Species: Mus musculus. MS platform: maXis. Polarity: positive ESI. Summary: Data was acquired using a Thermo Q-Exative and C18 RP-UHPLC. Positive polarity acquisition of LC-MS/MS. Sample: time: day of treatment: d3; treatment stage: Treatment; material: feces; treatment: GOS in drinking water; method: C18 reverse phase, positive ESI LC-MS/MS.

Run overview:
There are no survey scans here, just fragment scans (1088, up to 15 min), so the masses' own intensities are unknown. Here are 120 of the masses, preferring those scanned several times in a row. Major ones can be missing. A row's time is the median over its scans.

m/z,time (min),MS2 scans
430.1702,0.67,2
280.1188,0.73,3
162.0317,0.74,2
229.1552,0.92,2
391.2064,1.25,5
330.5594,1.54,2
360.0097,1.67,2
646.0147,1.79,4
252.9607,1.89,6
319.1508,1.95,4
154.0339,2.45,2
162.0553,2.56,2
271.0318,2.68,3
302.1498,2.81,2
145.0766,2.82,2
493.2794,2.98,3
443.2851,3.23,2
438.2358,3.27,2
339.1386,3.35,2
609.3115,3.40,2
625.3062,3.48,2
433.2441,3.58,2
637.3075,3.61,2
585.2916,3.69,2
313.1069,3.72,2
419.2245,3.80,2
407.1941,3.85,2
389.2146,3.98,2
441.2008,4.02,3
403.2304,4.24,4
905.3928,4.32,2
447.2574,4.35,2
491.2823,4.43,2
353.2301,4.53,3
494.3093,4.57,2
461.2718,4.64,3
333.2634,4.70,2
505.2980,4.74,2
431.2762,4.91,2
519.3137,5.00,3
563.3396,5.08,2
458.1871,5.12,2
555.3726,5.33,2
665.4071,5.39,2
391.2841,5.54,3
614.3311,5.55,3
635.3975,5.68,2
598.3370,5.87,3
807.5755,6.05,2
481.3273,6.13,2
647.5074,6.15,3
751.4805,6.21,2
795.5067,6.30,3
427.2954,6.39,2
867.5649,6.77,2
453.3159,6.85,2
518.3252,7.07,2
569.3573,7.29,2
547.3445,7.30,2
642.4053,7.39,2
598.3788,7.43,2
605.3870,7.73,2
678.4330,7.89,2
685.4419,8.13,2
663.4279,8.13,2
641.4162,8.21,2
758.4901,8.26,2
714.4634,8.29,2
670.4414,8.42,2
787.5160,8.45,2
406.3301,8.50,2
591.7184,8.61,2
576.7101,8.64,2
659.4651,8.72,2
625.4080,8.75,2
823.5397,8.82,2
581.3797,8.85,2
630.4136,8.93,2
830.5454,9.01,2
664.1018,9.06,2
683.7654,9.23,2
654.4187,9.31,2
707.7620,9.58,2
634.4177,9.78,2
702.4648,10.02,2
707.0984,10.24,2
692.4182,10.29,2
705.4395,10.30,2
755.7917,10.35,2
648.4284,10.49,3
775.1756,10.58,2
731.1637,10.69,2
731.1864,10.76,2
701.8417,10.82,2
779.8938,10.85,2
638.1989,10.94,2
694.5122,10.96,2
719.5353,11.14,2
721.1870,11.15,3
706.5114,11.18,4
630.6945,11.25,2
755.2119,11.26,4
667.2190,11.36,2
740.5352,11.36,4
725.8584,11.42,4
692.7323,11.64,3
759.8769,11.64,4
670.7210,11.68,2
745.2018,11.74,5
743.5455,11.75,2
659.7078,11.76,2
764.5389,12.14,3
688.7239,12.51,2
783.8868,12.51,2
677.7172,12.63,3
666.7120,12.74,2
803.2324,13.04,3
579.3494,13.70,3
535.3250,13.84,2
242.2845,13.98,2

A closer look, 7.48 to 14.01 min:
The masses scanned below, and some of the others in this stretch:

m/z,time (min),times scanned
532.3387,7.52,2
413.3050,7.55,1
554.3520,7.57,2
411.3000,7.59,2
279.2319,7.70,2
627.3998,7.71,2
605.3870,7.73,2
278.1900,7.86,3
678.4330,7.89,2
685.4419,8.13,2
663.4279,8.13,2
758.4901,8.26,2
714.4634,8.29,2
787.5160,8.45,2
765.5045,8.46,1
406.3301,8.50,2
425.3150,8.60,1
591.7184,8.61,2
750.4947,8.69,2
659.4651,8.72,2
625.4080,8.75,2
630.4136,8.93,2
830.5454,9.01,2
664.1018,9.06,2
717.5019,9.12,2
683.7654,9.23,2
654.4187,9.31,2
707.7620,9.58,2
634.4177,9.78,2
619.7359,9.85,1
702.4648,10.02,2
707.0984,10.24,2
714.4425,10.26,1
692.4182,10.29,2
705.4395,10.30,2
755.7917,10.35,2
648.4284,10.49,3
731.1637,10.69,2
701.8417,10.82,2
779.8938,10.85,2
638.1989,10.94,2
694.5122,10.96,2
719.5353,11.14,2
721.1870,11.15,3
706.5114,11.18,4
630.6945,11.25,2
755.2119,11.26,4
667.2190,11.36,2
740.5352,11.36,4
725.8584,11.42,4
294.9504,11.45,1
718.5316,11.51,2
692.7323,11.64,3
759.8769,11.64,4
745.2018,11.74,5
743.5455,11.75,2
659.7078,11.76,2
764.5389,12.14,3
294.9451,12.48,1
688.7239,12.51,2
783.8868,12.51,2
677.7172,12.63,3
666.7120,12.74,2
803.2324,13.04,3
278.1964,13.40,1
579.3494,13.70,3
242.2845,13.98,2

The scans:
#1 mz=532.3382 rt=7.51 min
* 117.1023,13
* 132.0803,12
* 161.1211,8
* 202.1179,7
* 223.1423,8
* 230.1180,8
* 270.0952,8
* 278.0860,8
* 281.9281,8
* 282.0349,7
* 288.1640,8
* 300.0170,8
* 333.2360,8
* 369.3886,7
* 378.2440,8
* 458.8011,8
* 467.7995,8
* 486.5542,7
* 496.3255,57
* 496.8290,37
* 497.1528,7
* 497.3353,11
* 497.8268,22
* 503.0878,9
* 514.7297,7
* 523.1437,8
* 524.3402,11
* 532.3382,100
Fragments with one fitting formula: 132.0803 C9H10N+, 117.1023 C5H13N2O+.

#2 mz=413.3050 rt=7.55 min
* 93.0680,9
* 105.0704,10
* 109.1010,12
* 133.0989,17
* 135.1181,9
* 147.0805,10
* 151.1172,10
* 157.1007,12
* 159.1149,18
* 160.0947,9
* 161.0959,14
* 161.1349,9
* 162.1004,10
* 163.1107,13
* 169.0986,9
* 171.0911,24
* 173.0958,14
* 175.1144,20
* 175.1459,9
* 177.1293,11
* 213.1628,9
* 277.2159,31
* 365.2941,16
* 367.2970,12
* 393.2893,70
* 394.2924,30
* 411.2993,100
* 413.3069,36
Ion formula probably C27H41O3+. Much of the strong signal is not assigned to this ion.

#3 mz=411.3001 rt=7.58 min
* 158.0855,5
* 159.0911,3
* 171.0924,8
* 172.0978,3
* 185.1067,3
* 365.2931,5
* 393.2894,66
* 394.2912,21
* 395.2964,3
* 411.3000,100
Ion C26H39N2O2+, likely [M+H]+ of C26H38N2O2; structure open. Confidence 0.88.
Assigned peaks:
  159.0911 = C10H11N2+
  171.0924 = C11H11N2+
  185.1067 = C12H13N2+
  365.2931 = C25H37N2+ (loss of CH2O2)
  393.2894 = C26H37N2O+ (loss of H2O)
  411.3000 = C26H39N2O2+ (precursor)

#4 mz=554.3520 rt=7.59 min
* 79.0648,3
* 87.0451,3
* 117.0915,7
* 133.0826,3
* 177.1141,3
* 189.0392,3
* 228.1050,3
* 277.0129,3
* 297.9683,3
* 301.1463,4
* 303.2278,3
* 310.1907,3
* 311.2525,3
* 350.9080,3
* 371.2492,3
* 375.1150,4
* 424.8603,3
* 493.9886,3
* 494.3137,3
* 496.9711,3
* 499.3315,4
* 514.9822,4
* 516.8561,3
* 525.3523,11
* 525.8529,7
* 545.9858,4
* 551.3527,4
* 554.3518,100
Fragments with one fitting formula: 117.0915 C6H13O2+, 87.0451 C4H7O2+.

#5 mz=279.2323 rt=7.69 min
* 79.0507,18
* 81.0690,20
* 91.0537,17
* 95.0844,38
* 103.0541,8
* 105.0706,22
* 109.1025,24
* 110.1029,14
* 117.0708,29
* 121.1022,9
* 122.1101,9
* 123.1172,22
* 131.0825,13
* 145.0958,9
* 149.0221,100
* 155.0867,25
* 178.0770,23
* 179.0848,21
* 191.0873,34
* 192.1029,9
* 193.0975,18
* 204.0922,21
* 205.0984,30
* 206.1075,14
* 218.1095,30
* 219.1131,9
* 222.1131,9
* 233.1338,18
Ion formula probably C18H31O2+. Much of the strong signal is not assigned to this ion.

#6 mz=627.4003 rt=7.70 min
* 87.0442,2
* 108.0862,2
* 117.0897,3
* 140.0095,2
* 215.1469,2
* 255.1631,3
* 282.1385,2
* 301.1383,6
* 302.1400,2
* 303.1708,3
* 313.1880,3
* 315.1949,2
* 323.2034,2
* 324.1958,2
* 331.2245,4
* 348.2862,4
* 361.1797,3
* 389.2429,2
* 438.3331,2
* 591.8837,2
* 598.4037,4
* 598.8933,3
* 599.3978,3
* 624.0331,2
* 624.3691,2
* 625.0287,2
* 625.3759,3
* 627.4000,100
Fragments with one fitting formula: 87.0442 C4H7O2+.

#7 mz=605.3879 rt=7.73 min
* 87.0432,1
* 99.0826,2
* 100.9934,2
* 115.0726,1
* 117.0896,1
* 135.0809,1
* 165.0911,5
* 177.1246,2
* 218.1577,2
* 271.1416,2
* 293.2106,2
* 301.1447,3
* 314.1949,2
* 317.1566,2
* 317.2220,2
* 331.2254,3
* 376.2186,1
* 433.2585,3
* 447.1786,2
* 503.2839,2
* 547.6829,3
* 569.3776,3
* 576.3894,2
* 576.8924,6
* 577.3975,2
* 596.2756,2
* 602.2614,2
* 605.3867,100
Fragments with one fitting formula: 135.0809 C9H11O+, 87.0432 C4H7O2+.

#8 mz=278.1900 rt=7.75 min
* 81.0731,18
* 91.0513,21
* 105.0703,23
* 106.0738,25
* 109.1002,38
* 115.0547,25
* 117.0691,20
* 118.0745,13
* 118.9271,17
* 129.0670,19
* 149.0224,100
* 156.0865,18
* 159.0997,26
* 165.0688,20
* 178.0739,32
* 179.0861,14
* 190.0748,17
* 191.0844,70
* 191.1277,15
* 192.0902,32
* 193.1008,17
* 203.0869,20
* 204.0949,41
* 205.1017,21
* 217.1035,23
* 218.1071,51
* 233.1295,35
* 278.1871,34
Ion formula C20H24N+; adduct and structure open. A better scan would help confirm this. Much of the strong signal is not assigned to this ion.

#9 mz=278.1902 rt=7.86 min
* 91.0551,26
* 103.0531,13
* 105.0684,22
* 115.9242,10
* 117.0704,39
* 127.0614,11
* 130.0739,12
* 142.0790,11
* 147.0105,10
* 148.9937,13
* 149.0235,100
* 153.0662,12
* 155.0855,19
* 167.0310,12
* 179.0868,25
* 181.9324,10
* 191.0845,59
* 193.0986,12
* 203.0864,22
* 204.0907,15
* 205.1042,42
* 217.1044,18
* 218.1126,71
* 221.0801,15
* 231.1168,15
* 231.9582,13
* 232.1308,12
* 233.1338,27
Ion formula C20H24N+; adduct and structure open. Much of the strong signal is not assigned to this ion.

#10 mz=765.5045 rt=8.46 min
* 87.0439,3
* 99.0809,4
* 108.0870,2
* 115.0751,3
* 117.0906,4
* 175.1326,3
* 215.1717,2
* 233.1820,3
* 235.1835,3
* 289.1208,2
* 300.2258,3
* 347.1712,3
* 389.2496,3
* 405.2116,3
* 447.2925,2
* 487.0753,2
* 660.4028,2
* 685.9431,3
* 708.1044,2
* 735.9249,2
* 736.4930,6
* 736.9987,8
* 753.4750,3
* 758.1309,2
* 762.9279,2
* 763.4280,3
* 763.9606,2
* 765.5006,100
Fragments with one fitting formula: 99.0809 C6H11O+, 87.0439 C4H7O2+.

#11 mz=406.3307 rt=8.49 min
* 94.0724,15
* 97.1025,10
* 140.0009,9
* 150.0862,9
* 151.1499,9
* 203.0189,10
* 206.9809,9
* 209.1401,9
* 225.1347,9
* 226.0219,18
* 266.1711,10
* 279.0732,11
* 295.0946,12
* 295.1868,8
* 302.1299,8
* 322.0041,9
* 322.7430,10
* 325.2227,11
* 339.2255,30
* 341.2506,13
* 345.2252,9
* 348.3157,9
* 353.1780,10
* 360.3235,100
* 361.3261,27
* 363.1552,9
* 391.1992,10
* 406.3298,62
Ion formula C25H44NO3+; adduct and structure open. A better scan would help confirm this.

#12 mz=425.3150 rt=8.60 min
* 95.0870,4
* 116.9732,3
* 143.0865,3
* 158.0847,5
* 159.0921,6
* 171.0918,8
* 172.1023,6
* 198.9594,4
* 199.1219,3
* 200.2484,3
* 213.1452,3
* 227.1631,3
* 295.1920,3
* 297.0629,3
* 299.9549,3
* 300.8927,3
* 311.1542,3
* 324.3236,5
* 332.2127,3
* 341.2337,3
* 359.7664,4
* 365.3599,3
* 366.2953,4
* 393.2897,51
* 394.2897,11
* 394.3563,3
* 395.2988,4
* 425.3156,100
Candidate ion formulas, none certain: C27H41N2O2+, score 0.13. Mass differences fit CH4O to 393.2897. Fragments with one fitting formula: 171.0918 C11H11N2+, 143.0865 C11H11+.

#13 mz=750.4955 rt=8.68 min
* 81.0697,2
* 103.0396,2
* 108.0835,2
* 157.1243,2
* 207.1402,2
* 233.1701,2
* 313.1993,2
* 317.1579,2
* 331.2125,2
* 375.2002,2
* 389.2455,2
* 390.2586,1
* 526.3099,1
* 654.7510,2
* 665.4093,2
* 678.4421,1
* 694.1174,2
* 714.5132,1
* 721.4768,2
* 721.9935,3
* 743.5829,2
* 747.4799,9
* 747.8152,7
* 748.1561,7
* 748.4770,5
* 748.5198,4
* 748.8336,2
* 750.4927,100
Fragments with one fitting formula: 103.0396 C4H7O3+, 81.0697 C6H9+.

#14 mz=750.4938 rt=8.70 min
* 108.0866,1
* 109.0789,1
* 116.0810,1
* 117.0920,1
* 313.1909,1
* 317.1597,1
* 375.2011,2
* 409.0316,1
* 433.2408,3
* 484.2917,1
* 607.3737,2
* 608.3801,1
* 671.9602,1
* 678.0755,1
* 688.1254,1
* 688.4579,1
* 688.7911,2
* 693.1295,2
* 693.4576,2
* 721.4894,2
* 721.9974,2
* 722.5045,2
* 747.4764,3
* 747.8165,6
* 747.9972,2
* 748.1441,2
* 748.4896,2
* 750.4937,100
Fragments with one fitting formula: 117.0920 C6H13O2+, 116.0810 C4H10N3O+.

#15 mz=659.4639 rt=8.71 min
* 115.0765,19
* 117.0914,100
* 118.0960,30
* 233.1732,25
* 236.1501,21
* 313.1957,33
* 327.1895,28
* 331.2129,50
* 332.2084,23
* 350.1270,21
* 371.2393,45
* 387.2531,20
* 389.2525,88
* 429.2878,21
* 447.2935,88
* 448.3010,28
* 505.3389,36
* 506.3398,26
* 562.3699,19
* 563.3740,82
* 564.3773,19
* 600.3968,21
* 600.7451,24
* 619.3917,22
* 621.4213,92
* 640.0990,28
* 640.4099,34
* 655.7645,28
Fragments with one fitting formula: 117.0914 C6H13O2+.

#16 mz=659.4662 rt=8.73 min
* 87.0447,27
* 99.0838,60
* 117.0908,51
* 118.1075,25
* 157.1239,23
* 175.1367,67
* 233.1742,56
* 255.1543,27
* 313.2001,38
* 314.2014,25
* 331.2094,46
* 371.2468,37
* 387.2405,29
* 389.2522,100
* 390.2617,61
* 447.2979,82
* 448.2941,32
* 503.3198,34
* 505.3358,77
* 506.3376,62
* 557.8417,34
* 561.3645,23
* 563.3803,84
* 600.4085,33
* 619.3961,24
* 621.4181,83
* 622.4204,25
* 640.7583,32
Fragments with one fitting formula: 87.0447 C4H7O2+.

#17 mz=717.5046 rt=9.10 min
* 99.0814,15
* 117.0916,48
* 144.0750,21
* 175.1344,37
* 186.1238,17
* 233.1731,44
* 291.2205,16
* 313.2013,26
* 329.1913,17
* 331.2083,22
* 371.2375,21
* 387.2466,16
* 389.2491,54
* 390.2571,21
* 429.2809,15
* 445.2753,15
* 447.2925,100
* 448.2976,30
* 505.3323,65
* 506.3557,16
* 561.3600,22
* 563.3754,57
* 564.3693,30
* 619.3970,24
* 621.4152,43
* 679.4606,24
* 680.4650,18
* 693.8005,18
Fragments with one fitting formula: 117.0916 C6H13O2+, 99.0814 C6H11O+.

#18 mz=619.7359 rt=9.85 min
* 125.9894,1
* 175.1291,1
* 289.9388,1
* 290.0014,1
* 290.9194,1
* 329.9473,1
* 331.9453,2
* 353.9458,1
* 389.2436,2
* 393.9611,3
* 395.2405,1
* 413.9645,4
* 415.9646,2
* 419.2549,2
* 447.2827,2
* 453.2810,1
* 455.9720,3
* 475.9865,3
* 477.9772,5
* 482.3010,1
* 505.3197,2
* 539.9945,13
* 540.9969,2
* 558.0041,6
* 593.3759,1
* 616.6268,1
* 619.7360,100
Likely inorganic or metal-containing ion. A better scan would help confirm this. Confidence 0.78.

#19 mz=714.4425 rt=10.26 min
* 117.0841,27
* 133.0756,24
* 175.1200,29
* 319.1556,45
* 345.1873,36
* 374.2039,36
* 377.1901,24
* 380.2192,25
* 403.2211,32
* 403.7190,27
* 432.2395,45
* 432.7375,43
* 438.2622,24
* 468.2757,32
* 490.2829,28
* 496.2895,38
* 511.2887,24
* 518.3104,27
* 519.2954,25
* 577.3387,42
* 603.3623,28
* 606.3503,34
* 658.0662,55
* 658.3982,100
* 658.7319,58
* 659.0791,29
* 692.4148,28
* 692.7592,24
Fragments with one fitting formula: 133.0756 C8H9N2+.

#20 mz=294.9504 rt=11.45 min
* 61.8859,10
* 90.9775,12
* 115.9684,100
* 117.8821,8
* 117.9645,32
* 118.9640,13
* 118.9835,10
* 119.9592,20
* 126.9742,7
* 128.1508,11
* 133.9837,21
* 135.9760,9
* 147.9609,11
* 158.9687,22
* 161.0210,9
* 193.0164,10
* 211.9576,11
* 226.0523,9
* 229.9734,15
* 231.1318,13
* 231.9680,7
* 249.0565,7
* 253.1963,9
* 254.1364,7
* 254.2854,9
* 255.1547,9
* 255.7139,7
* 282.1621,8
Likely inorganic or metal-containing ion. Confidence 0.65.

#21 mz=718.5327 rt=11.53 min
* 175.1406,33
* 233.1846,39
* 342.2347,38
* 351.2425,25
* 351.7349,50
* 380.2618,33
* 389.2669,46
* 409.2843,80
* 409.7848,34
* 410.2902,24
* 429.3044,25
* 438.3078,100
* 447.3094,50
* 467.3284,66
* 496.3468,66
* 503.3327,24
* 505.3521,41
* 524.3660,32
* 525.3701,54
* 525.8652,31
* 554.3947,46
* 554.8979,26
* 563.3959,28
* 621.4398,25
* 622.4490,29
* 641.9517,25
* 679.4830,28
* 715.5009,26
Ion formula probably C39H77NO8P+. A better scan would help confirm this.

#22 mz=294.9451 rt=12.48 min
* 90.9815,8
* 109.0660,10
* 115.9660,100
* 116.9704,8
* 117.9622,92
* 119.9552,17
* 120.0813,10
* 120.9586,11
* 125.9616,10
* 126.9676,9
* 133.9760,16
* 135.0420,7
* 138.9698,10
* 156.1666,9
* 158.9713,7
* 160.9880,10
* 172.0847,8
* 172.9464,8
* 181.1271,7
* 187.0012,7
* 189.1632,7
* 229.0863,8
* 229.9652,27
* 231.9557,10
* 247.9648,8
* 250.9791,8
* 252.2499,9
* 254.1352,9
Likely inorganic or metal-containing ion. Confidence 0.65.

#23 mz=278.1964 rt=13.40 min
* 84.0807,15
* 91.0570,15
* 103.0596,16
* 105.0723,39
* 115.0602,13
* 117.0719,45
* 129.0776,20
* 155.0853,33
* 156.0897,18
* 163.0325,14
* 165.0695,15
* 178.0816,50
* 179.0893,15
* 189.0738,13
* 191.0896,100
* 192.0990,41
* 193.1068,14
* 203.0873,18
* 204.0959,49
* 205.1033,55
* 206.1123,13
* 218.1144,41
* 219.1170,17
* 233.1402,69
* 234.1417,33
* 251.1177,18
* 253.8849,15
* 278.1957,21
Fragments with one fitting formula: 84.0807 C5H10N+. Often a marker: 84.0807 (lysine or pipecolate immonium); isomers are possible.

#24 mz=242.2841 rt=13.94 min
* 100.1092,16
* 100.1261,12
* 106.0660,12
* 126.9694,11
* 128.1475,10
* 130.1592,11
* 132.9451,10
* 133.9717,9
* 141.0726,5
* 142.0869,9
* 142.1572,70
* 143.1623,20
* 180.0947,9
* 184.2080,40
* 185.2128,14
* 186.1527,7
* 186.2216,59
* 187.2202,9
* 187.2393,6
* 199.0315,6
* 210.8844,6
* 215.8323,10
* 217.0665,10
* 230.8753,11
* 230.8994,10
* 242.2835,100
Ion formula C16H36N+; adduct and structure open.

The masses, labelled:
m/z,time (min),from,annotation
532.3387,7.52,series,"likely a PEG-type polymer or detergent, in a series 44.026 Da apart in neutral mass"
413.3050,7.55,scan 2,tentatively C27H41O3+ (the spectrum may be mixed)
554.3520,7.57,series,"likely a PEG-type polymer or detergent, in a series 44.026 Da apart in neutral mass"
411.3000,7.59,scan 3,probably C26H38N2O2 [M+H]+
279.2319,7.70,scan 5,tentatively C18H31O2+ (the spectrum may be mixed)
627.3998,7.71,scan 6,unlabelled
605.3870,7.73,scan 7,unlabelled
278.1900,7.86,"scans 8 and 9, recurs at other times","probably C20H24N+ (the spectrum may be mixed) (perhaps background, or a peak's tail)"
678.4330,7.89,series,"likely a PEG-type polymer or detergent, in a series 44.026 Da apart in neutral mass"
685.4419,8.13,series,"likely a PEG-type polymer or detergent, in a series 44.026 Da apart in neutral mass"
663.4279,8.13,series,"likely a PEG-type polymer or detergent, in a series 44.026 Da apart in neutral mass"
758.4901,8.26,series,"likely a PEG-type polymer or detergent, in a series 44.026 Da apart in neutral mass"
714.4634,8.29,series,"likely a PEG-type polymer or detergent, in a series 44.026 Da apart in neutral mass"
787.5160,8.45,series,"likely a PEG-type polymer or detergent, in a series 44.026 Da apart in neutral mass"
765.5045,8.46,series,"likely a PEG-type polymer or detergent, in a series 44.026 Da apart in neutral mass"
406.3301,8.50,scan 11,probably C25H44NO3+
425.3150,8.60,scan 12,unlabelled
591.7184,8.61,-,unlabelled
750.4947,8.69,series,"likely a PEG-type polymer or detergent, in a series 44.026 Da apart in neutral mass"
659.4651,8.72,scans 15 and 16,unlabelled
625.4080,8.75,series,"likely a PEG-type polymer or detergent, in a series 44.026 Da apart in neutral mass"
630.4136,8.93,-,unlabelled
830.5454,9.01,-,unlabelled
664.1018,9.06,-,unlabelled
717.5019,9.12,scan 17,unlabelled
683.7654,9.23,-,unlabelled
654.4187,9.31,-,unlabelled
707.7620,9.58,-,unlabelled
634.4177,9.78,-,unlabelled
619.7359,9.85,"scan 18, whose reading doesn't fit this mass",unlabelled
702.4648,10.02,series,"likely a PEG-type polymer or detergent, in a series 44.026 Da apart in neutral mass"
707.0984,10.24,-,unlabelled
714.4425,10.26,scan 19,unlabelled
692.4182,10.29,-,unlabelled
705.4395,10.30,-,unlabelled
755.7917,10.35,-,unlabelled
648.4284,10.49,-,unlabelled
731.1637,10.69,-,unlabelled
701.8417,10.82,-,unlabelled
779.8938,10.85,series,"likely a PEG-type polymer or detergent, in a series 44.026 Da apart in neutral mass"
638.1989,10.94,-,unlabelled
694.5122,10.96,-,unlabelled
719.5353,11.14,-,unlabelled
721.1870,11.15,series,"likely a PEG-type polymer or detergent, in a series 44.026 Da apart in neutral mass"
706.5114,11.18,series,"likely a PEG-type polymer or detergent, in a series 44.026 Da apart in neutral mass"
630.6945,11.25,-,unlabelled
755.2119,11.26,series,"likely a PEG-type polymer or detergent, in a series 44.026 Da apart in neutral mass"
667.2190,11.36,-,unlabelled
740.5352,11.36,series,"likely a PEG-type polymer or detergent, in a series 44.026 Da apart in neutral mass"
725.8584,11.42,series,"likely a PEG-type polymer or detergent, in a series 44.026 Da apart in neutral mass"
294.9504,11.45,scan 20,probably an inorganic or metal-containing ion
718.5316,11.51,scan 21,tentatively C39H77NO8P+
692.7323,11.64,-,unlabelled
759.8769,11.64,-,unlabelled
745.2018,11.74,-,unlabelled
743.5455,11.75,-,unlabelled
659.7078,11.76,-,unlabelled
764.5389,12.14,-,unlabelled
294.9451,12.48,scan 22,probably an inorganic or metal-containing ion
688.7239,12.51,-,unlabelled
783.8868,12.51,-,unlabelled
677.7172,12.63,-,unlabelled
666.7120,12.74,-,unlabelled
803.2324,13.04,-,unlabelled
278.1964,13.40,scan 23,unlabelled
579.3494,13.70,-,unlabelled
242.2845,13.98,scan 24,probably C16H36N+